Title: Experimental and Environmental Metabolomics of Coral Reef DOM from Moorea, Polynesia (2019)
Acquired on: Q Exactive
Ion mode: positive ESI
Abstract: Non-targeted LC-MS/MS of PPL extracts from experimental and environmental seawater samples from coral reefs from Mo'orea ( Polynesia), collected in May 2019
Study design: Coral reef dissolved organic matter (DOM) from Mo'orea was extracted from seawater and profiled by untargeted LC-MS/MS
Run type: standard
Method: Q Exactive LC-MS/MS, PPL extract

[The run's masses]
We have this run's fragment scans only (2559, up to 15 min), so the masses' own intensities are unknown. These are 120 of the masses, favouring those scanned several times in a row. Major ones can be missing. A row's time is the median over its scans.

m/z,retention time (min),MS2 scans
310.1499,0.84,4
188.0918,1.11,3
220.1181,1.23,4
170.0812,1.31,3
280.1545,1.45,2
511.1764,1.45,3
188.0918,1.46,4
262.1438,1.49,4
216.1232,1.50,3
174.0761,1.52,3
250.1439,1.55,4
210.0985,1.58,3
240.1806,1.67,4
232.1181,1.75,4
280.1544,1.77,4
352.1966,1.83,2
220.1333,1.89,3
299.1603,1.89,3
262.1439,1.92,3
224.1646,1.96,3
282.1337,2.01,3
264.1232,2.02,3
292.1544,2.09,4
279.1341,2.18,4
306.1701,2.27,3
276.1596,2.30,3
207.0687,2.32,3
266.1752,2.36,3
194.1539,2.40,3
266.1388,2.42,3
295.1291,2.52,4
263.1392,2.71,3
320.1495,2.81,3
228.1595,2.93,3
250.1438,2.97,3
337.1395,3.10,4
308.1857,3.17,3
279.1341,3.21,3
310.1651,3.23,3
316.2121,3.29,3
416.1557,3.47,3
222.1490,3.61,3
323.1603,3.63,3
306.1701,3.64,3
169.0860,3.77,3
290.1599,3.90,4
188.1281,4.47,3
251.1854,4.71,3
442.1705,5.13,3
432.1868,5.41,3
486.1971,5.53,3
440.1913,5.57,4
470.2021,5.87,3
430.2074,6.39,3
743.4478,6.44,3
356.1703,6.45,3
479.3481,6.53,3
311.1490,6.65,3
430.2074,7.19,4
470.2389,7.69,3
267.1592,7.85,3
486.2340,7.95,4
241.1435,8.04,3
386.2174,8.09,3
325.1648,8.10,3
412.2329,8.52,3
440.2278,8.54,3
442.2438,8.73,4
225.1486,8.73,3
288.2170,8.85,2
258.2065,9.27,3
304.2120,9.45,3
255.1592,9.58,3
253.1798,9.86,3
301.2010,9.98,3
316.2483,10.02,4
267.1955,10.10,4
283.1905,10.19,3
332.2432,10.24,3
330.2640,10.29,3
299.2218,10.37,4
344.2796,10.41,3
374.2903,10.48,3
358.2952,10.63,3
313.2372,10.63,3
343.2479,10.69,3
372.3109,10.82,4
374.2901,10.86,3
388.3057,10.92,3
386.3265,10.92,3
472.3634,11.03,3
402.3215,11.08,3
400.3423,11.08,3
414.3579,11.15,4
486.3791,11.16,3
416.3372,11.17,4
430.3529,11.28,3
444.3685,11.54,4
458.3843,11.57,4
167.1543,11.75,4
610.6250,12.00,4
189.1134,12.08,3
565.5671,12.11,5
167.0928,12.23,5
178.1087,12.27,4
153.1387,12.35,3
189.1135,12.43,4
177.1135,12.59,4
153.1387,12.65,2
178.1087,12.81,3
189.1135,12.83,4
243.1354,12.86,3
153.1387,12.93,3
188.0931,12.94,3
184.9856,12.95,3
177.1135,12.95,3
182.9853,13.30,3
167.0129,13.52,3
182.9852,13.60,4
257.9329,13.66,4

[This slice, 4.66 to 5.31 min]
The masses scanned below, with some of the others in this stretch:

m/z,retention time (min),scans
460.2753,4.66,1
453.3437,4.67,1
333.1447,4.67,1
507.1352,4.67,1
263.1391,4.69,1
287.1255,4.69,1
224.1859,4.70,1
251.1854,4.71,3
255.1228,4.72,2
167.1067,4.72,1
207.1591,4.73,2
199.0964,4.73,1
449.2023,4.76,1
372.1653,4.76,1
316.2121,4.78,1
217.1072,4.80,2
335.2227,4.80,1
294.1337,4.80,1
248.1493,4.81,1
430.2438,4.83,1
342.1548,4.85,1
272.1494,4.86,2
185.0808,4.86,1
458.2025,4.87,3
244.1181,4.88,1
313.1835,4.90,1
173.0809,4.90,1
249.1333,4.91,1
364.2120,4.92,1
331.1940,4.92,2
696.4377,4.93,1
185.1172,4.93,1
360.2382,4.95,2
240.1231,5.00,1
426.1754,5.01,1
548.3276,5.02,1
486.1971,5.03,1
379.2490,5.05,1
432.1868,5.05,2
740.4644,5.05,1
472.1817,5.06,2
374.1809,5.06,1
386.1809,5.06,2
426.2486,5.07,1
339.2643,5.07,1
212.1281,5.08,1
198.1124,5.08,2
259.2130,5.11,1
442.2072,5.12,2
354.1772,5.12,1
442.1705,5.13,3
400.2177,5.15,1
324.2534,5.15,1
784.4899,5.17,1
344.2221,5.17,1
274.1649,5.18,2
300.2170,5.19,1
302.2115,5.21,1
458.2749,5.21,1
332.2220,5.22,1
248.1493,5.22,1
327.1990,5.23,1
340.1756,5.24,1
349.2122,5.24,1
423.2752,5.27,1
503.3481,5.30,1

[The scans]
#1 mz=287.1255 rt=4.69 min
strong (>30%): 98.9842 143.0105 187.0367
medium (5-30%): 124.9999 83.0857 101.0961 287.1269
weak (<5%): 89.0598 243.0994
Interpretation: Likely formula C10H23O7P ([M+H]+, ion C10H24O7P+). Estimated probability 0.84. Class: Organic phosphoric acids and derivatives.
Structure candidates for C10H23O7P [M+H]+, most likely first: CCCCOCCOP(=O)(OCCO)OCCO (in silico): 16%; CCCCOCCOP(=O)(O)OCCOCCO (in silico): 4%; something else: 80%
Fragment ions: m/z 83.0857 C6H11+; m/z 89.0598 C4H9O2+; m/z 98.9842 H4O4P+; m/z 101.0961 C6H13O+; m/z 124.9999 C2H6O4P+; m/z 143.0105 C2H8O5P+; m/z 187.0367 C4H12O6P+; m/z 243.0994 C8H20O6P+; m/z 287.1269 C10H24O7P+ precursor

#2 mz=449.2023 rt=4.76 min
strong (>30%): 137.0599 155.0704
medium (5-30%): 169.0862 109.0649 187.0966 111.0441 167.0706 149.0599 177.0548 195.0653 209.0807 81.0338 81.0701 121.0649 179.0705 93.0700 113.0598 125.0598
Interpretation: Likely formula C20H32O11 ([M+H]+, ion C20H33O11+). Estimated probability 0.75.
Fragment ions: m/z 81.0338 C5H5O+; m/z 81.0701 C6H9+; m/z 93.0700 C7H9+; m/z 109.0649 C7H9O+; m/z 111.0441 C6H7O2+; m/z 113.0598 C6H9O2+; m/z 121.0649 C8H9O+; m/z 125.0598 C7H9O2+; m/z 137.0599 C8H9O2+; m/z 149.0599 C9H9O2+; m/z 155.0704 C8H11O3+; m/z 167.0706 C9H11O3+; m/z 169.0862 C9H13O3+; m/z 177.0548 C10H9O3+; m/z 179.0705 C10H11O3+; m/z 187.0966 C9H15O4+; m/z 195.0653 C10H11O4+; m/z 209.0807 C11H13O4+

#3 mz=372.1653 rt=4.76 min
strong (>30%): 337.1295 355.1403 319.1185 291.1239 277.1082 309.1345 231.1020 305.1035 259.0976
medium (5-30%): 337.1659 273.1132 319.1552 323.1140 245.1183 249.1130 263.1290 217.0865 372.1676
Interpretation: Likely formula C17H22O8 ([M+NH4]+, ion C17H26NO8+). Estimated probability 0.95.
Fragment ions: m/z 231.1020 C14H15O3+; m/z 245.1183 C15H17O3+; m/z 249.1130 C14H17O4+; m/z 259.0976 C15H15O4+; m/z 273.1132 C16H17O4+; m/z 277.1082 C15H17O5+; m/z 291.1239 C16H19O5+; m/z 319.1185 C17H19O6+; m/z 372.1676 C17H26NO8+ precursor

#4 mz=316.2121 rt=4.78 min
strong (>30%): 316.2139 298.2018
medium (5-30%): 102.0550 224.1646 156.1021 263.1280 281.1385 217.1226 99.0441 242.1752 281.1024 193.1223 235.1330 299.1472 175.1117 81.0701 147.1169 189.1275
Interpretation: Likely formula C16H29NO5 ([M+H]+, ion C16H30NO5+). Estimated probability 0.85.
Fragment ions: m/z 81.0701 C6H9+; m/z 99.0441 C5H7O2+; m/z 102.0550 C4H8NO2+; m/z 147.1169 C11H15+; m/z 156.1021 C8H14NO2+; m/z 189.1275 C13H17O+; m/z 217.1226 C14H17O2+; m/z 224.1646 C13H22NO2+; m/z 235.1330 C14H19O3+; m/z 242.1752 C13H24NO3+; m/z 298.2018 C16H28NO4+; m/z 316.2139 C16H30NO5+ precursor

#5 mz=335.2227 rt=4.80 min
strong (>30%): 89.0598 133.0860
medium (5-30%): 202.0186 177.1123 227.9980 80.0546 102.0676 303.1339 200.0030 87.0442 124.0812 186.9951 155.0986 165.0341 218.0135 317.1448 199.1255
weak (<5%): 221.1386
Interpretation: Likely formula C20H30O4 ([M+H]+, ion C20H31O4+). Estimated probability 0.74.
Structure candidates for C20H30O4 [M+H]+, most likely first: Prostaglandin J2, CCCCCC(O)C=CC1C(=O)C=CC1CC=CCCCC(=O)O: 27%; something else: 73%
Fragment ions: m/z 87.0442 C4H7O2+

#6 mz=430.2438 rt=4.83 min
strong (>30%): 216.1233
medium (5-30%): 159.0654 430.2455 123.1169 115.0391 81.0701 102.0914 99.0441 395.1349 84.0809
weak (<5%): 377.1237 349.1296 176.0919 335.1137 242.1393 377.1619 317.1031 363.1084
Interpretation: [M+H]+ of C21H35NO8; a weak lead is COC(=O)CCC(=O)OCCN1C(C)(C)CC(OC(=O)CCC(=O)OC)CC1(C)C or something close to it. Estimated probability 0.52.
Structure candidates for C21H35NO8 [M+H]+, most likely first: COC(=O)CCC(=O)OCCN1C(C)(C)CC(OC(=O)CCC(=O)OC)CC1(C)C: 27%; CC1(C)CC(OC(=O)CCCC(=O)O)CC(C)(C)N1CCOC(=O)CCCC(=O)O (in silico): 3%; something else: 70%
Fragment ions: m/z 81.0701 C6H9+; m/z 84.0809 C5H10N+; m/z 99.0441 C5H7O2+; m/z 102.0914 C5H12NO+; m/z 115.0391 C5H7O3+; m/z 123.1169 C9H15+; m/z 159.0654 C7H11O4+; m/z 176.0919 C7H14NO4+; m/z 216.1233 C10H18NO4+; m/z 430.2455 C21H36NO8+ precursor

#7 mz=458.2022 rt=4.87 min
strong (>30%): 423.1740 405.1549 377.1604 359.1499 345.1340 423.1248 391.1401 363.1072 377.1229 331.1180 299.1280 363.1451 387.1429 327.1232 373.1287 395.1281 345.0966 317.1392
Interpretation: Likely formula C21H28O10 ([M+NH4]+, ion C21H32NO10+). Estimated probability 0.96.
Fragment ions: m/z 299.1280 C18H19O4+; m/z 317.1392 C18H21O5+; m/z 327.1232 C19H19O5+; m/z 331.1180 C18H19O6+; m/z 345.0966 C18H17O7+; m/z 345.1340 C19H21O6+; m/z 359.1499 C20H23O6+; m/z 363.1072 C18H19O8+; m/z 363.1451 C19H23O7+; m/z 373.1287 C20H21O7+; m/z 377.1229 C19H21O8+; m/z 377.1604 C20H25O7+; m/z 387.1429 C21H23O7+; m/z 391.1401 C20H23O8+; m/z 405.1549 C21H25O8+

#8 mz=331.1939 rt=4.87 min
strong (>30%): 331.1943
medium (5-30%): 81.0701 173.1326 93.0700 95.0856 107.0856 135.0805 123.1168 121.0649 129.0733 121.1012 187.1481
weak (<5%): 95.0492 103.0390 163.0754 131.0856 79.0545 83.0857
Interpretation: Ranked ion formulas (unconfirmed): C17H31O4S+ 0.54. Top candidate: [M+H]+ of C17H30O4S. Assuming C17H31O4S+: peaks explained: 187.1481 C14H19+, 173.1326 C13H17+, 163.0754 C10H11O2+, 135.0805 C9H11O+, 131.0856 C10H11+, 129.0733 C7H13S+, 123.1168 C9H15+, 121.1012 C9H13+, 121.0649 C8H9O+, 107.0856 C8H11+, 103.0390 C4H7O3+, 95.0856 C7H11+, 95.0492 C6H7O+, 93.0700 C7H9+, 83.0857 C6H11+, 81.0701 C6H9+, 79.0545 C6H7+.

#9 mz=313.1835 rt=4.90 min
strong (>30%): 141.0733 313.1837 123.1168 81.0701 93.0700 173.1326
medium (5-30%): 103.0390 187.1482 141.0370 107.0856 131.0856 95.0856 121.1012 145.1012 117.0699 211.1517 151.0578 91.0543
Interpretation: Ranked ion formulas (unconfirmed): C17H29O3S+ 0.85. Assuming C17H29O3S+: assigned product ions: 211.1517 C13H23S+, 187.1482 C14H19+, 173.1326 C13H17+, 151.0578 C9H11S+, 145.1012 C11H13+, 141.0733 C8H13S+, 141.0370 C7H9OS+, 131.0856 C10H11+, 123.1168 C9H15+, 121.1012 C9H13+, 117.0699 C9H9+, 107.0856 C8H11+, 103.0390 C4H7O3+, 95.0856 C7H11+, 93.0700 C7H9+, 91.0543 C7H7+, 81.0701 C6H9+.

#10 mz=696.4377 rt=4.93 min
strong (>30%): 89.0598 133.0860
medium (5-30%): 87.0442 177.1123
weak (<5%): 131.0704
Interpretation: [M+NH4]+ of C30H62O16, probably HO-PEG15-OH, OCCOCCOCCOCCOCCOCCOCCOCCOCCOCCOCCOCCOCCOCCOCCO. Estimated probability 0.89.
Structure candidates for C30H62O16 [M+NH4]+, most likely first: HO-PEG15-OH, OCCOCCOCCOCCOCCOCCOCCOCCOCCOCCOCCOCCOCCOCCOCCO: 89%; something else: 11%
Fragment ions: m/z 87.0442 C4H7O2+; m/z 89.0598 C4H9O2+; m/z 131.0704 C6H11O3+; m/z 133.0860 C6H13O3+; m/z 177.1123 C8H17O4+

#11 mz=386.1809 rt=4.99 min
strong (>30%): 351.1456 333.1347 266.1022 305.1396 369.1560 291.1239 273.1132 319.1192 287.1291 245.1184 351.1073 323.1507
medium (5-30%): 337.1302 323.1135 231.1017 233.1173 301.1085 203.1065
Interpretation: Composition C18H28NO8+; not identified further.

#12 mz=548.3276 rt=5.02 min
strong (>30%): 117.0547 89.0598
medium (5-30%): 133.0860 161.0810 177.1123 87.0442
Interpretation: [M+NH4]+ of C23H46O13, probably COC(=O)COCCOCCOCCOCCOCCOCCOCCOCCOCCOCCO. Estimated probability 0.72.
Structure candidates for C23H46O13 [M+NH4]+, most likely first: COC(=O)COCCOCCOCCOCCOCCOCCOCCOCCOCCOCCO: 72%; O=C(O)CCOCCOCCOCCOCCOCCOCCOCCOCCOCCOCCO: 4%; something else: 24%
Fragment ions: m/z 87.0442 C4H7O2+; m/z 89.0598 C4H9O2+; m/z 117.0547 C5H9O3+; m/z 133.0860 C6H13O3+; m/z 161.0810 C7H13O4+; m/z 177.1123 C8H17O4+

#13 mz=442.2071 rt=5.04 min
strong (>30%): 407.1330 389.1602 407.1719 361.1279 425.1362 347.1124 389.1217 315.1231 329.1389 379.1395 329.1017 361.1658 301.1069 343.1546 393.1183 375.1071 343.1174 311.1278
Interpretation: Composition C21H32NO9+; not identified further. Estimated probability 0.99.
Fragment ions: m/z 311.1278 C19H19O4+; m/z 315.1231 C18H19O5+; m/z 329.1017 C18H17O6+; m/z 329.1389 C19H21O5+; m/z 343.1174 C19H19O6+; m/z 343.1546 C20H23O5+; m/z 347.1124 C18H19O7+; m/z 361.1279 C19H21O7+; m/z 361.1658 C20H25O6+; m/z 379.1395 C19H23O8+; m/z 389.1602 C21H25O7+

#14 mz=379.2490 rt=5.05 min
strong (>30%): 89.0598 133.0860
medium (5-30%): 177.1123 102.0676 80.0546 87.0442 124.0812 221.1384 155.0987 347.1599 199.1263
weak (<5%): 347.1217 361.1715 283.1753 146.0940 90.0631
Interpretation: Best ion formula, uncertain: C22H35O5+. Estimated probability 0.74.
Fragment ions: m/z 87.0442 C4H7O2+

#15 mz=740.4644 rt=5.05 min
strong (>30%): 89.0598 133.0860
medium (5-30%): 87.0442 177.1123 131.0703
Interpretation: [M+NH4]+ of C32H66O17, probably HO-PEG16-OH, OCCOCCOCCOCCOCCOCCOCCOCCOCCOCCOCCOCCOCCOCCOCCOCCO. Estimated probability 0.84.
Structure candidates for C32H66O17 [M+NH4]+, most likely first: HO-PEG16-OH, OCCOCCOCCOCCOCCOCCOCCOCCOCCOCCOCCOCCOCCOCCOCCOCCO: 84%; something else: 16%
Fragment ions: m/z 87.0442 C4H7O2+; m/z 89.0598 C4H9O2+; m/z 131.0703 C6H11O3+; m/z 133.0860 C6H13O3+; m/z 177.1123 C8H17O4+

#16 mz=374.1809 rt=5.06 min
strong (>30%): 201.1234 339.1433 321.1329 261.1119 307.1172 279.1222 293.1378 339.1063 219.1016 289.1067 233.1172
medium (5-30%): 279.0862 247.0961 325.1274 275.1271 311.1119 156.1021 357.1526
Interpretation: Composition C17H28NO8+; not identified further. Estimated probability 0.99.
Fragment ions: m/z 156.1021 C8H14NO2+; m/z 233.1172 C14H17O3+; m/z 247.0961 C14H15O4+; m/z 261.1119 C15H17O4+; m/z 275.1271 C16H19O4+; m/z 279.0862 C14H15O6+; m/z 279.1222 C15H19O5+; m/z 289.1067 C16H17O5+; m/z 293.1378 C16H21O5+; m/z 307.1172 C16H19O6+; m/z 311.1119 C15H19O7+; m/z 321.1329 C17H21O6+; m/z 339.1433 C17H23O7+

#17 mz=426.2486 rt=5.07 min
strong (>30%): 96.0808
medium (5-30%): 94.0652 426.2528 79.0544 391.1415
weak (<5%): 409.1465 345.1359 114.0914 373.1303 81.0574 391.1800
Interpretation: Ranked ion formulas (unconfirmed): C22H36NO7+ 0.39. Small ions: 96.0808 C6H10N+, 94.0652 C6H8N+, 79.0544 C6H7+.

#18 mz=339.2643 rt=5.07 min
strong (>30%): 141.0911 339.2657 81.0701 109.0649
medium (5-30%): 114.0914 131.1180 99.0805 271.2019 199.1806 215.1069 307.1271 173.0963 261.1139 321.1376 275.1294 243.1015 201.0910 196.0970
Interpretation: Best ion formula, uncertain: C19H35N2O3+. Estimated probability 0.72.
Fragment ions: m/z 81.0701 C6H9+; m/z 99.0805 C6H11O+; m/z 109.0649 C7H9O+; m/z 114.0914 C6H12NO+; m/z 131.1180 C6H15N2O+; m/z 141.0911 C8H13O2+; m/z 173.0963 C12H13O+; m/z 196.0970 C10H14NO3+; m/z 199.1806 C11H23N2O+; m/z 271.2019 C14H27N2O3+; m/z 339.2657 C19H35N2O3+ precursor

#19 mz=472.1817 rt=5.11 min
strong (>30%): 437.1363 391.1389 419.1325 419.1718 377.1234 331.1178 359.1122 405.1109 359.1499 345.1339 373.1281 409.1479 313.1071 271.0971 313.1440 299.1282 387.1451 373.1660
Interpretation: Likely formula C21H26O11 ([M+NH4]+, ion C21H30NO11+). Estimated probability 0.89.
Fragment ions: m/z 299.1282 C18H19O4+; m/z 313.1071 C18H17O5+; m/z 313.1440 C19H21O4+; m/z 331.1178 C18H19O6+; m/z 345.1339 C19H21O6+; m/z 359.1122 C19H19O7+; m/z 359.1499 C20H23O6+; m/z 373.1281 C20H21O7+; m/z 377.1234 C19H21O8+; m/z 391.1389 C20H23O8+

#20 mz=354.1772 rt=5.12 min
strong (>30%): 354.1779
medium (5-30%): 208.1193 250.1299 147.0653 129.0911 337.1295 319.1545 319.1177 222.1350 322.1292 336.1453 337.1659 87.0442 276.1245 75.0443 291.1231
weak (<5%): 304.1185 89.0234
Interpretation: Losses from the precursor: C5H8O4 to 222.1350, C6H10O4 to 208.1193. Small ions: 147.0653 C6H11O4+, 129.0911 C7H13O2+, 89.0234 C3H5O3+, 87.0442 C4H7O2+, 75.0443 C3H7O2+.

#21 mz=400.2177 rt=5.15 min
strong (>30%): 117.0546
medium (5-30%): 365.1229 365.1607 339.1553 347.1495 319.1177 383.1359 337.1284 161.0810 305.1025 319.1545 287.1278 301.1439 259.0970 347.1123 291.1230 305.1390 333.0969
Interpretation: [M+NH4]+ of C16H30O10; a weak lead is COC(=O)COCCOCCOCCOCCOCCOCC(=O)OC or something close to it.

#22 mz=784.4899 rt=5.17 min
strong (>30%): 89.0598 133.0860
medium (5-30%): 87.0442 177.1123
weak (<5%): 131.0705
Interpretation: [M+NH4]+ of C34H70O18, probably HO-PEG17-OH, OCCOCCOCCOCCOCCOCCOCCOCCOCCOCCOCCOCCOCCOCCOCCOCCOCCO. Estimated probability 0.87.
Structure candidates for C34H70O18 [M+NH4]+, most likely first: HO-PEG17-OH, OCCOCCOCCOCCOCCOCCOCCOCCOCCOCCOCCOCCOCCOCCOCCOCCOCCO: 87%; something else: 13%
Fragment ions: m/z 87.0442 C4H7O2+; m/z 89.0598 C4H9O2+; m/z 131.0705 C6H11O3+; m/z 133.0860 C6H13O3+; m/z 177.1123 C8H17O4+

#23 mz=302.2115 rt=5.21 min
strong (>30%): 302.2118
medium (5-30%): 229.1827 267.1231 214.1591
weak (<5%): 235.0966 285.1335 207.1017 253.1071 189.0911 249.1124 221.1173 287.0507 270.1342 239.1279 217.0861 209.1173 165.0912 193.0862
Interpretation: Small ions: 165.0912 C10H13O2+.

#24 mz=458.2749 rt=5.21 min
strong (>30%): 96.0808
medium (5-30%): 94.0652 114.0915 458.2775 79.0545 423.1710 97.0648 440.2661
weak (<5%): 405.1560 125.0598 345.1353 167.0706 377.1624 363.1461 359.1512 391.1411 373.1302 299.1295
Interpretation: Ranked ion formulas (unconfirmed): C23H40NO8+ 0.90. Top candidate: [M+H]+ of C23H39NO8. Assuming C23H40NO8+: fragments: 167.0706 C9H11O3+, 125.0598 C7H9O2+, 114.0915 C6H12NO+, 97.0648 C6H9O+, 96.0808 C6H10N+, 94.0652 C6H8N+, 79.0545 C6H7+.

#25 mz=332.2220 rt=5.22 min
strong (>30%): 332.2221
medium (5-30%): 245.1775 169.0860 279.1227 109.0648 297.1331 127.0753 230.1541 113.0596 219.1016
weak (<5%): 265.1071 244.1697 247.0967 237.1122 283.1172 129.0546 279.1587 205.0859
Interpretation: Best ion formula, uncertain: C20H30NO3+. Estimated probability 0.88.
Fragment ions: m/z 109.0648 C7H9O+; m/z 113.0596 C6H9O2+; m/z 127.0753 C7H11O2+; m/z 129.0546 C6H9O3+; m/z 169.0860 C9H13O3+; m/z 205.0859 C12H13O3+; m/z 219.1016 C13H15O3+; m/z 230.1541 C15H20NO+; m/z 244.1697 C16H22NO+; m/z 245.1775 C16H23NO+•; m/z 332.2221 C20H30NO3+ precursor

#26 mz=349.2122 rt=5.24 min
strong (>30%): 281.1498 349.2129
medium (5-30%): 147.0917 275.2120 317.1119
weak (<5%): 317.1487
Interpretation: Best ion formula, uncertain: C19H29N2O4+. Estimated probability 0.58.
Fragment ions: m/z 147.0917 C9H11N2+; m/z 275.2120 C17H27N2O+; m/z 281.1498 C14H21N2O4+; m/z 349.2129 C19H29N2O4+ precursor

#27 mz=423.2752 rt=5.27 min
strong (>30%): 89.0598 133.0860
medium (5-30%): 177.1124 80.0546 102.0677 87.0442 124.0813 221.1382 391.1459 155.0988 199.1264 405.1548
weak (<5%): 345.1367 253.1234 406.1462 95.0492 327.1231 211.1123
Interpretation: Ranked ion formulas (unconfirmed): C24H39O6+ 0.26. Small ions: 133.0860 C6H13O3+, 89.0598 C4H9O2+, 87.0442 C4H7O2+. Possible markers: 133.0860 (polyethylene glycol unit), 89.0598 (polyethylene glycol unit).

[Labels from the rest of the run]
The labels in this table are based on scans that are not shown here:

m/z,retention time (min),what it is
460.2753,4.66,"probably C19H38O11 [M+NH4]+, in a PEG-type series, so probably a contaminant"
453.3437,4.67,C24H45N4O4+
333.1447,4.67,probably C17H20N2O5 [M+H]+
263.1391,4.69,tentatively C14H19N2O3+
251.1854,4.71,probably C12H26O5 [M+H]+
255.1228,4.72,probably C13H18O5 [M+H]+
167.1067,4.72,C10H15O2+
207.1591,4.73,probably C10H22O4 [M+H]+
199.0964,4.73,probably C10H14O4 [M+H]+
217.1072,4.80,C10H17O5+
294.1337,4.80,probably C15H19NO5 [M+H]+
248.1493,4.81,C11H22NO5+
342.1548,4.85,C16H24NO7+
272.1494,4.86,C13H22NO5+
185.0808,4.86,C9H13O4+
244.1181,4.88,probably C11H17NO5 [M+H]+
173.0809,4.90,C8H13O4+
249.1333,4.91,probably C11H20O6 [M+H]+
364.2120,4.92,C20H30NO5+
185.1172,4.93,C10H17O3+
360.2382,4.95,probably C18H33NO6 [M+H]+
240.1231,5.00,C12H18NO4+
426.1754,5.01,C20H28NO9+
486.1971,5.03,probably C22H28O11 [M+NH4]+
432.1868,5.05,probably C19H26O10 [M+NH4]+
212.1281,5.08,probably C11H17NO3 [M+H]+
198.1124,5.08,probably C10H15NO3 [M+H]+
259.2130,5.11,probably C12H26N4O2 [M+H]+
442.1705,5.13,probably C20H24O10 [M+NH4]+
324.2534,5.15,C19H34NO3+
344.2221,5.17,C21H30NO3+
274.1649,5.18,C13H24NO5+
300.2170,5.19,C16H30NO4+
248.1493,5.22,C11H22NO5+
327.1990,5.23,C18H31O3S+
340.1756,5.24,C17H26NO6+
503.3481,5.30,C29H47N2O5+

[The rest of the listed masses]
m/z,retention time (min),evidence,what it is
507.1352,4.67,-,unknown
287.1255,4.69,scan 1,probably C10H23O7P [M+H]+
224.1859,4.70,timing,probably [M+NH4]+ of the molecule that gives 207.1591 (C10H22O4)
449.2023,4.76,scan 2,probably C20H32O11 [M+H]+
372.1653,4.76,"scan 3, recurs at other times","probably C17H22O8 [M+NH4]+ (perhaps background, or a peak's tail)"
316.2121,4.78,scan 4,probably C16H29NO5 [M+H]+
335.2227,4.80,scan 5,probably C20H30O4 [M+H]+
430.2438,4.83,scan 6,"tentatively COC(=O)CCC(=O)OCCN1C(C)(C)CC(OC(=O)CCC(=O)OC)CC1(C)C or an isomer, C21H35NO8 [M+H]+, usually a lab contaminant"
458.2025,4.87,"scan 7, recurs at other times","probably C21H28O10 [M+NH4]+ (perhaps background, or a peak's tail)"
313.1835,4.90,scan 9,unknown
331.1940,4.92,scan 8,unknown
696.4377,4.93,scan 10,"likely HO-PEG15-OH, C30H62O16 [M+NH4]+, usually a lab contaminant"
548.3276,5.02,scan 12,"likely COC(=O)COCCOCCOCCOCCOCCOCCOCCOCCOCCOCCO, C23H46O13 [M+NH4]+, usually a lab contaminant"
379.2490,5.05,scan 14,tentatively C22H35O5+
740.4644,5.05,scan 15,"likely HO-PEG16-OH, C32H66O17 [M+NH4]+, usually a lab contaminant"
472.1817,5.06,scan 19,probably C21H26O11 [M+NH4]+
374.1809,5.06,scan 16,C17H28NO8+
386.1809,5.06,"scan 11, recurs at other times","probably C18H28NO8+ (perhaps background, or a peak's tail)"
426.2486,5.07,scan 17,unknown
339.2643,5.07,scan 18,tentatively C19H35N2O3+
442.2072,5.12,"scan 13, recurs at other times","C21H32NO9+ (perhaps background, or a peak's tail)"
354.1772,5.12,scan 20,unknown
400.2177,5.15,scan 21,"tentatively COC(=O)COCCOCCOCCOCCOCCOCC(=O)OC or an isomer, C16H30O10 [M+NH4]+, usually a lab contaminant"
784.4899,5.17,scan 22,"likely HO-PEG17-OH, C34H70O18 [M+NH4]+, usually a lab contaminant"
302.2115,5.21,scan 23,unknown
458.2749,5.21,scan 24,unknown
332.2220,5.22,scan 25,tentatively C20H30NO3+
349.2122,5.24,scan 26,tentatively C19H29N2O4+
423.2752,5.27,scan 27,unknown

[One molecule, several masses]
- At 4.73 min, 2 masses probably come from one molecule, C10H22O4: 207.1591 [M+H]+ and 224.1859 [M+NH4]+.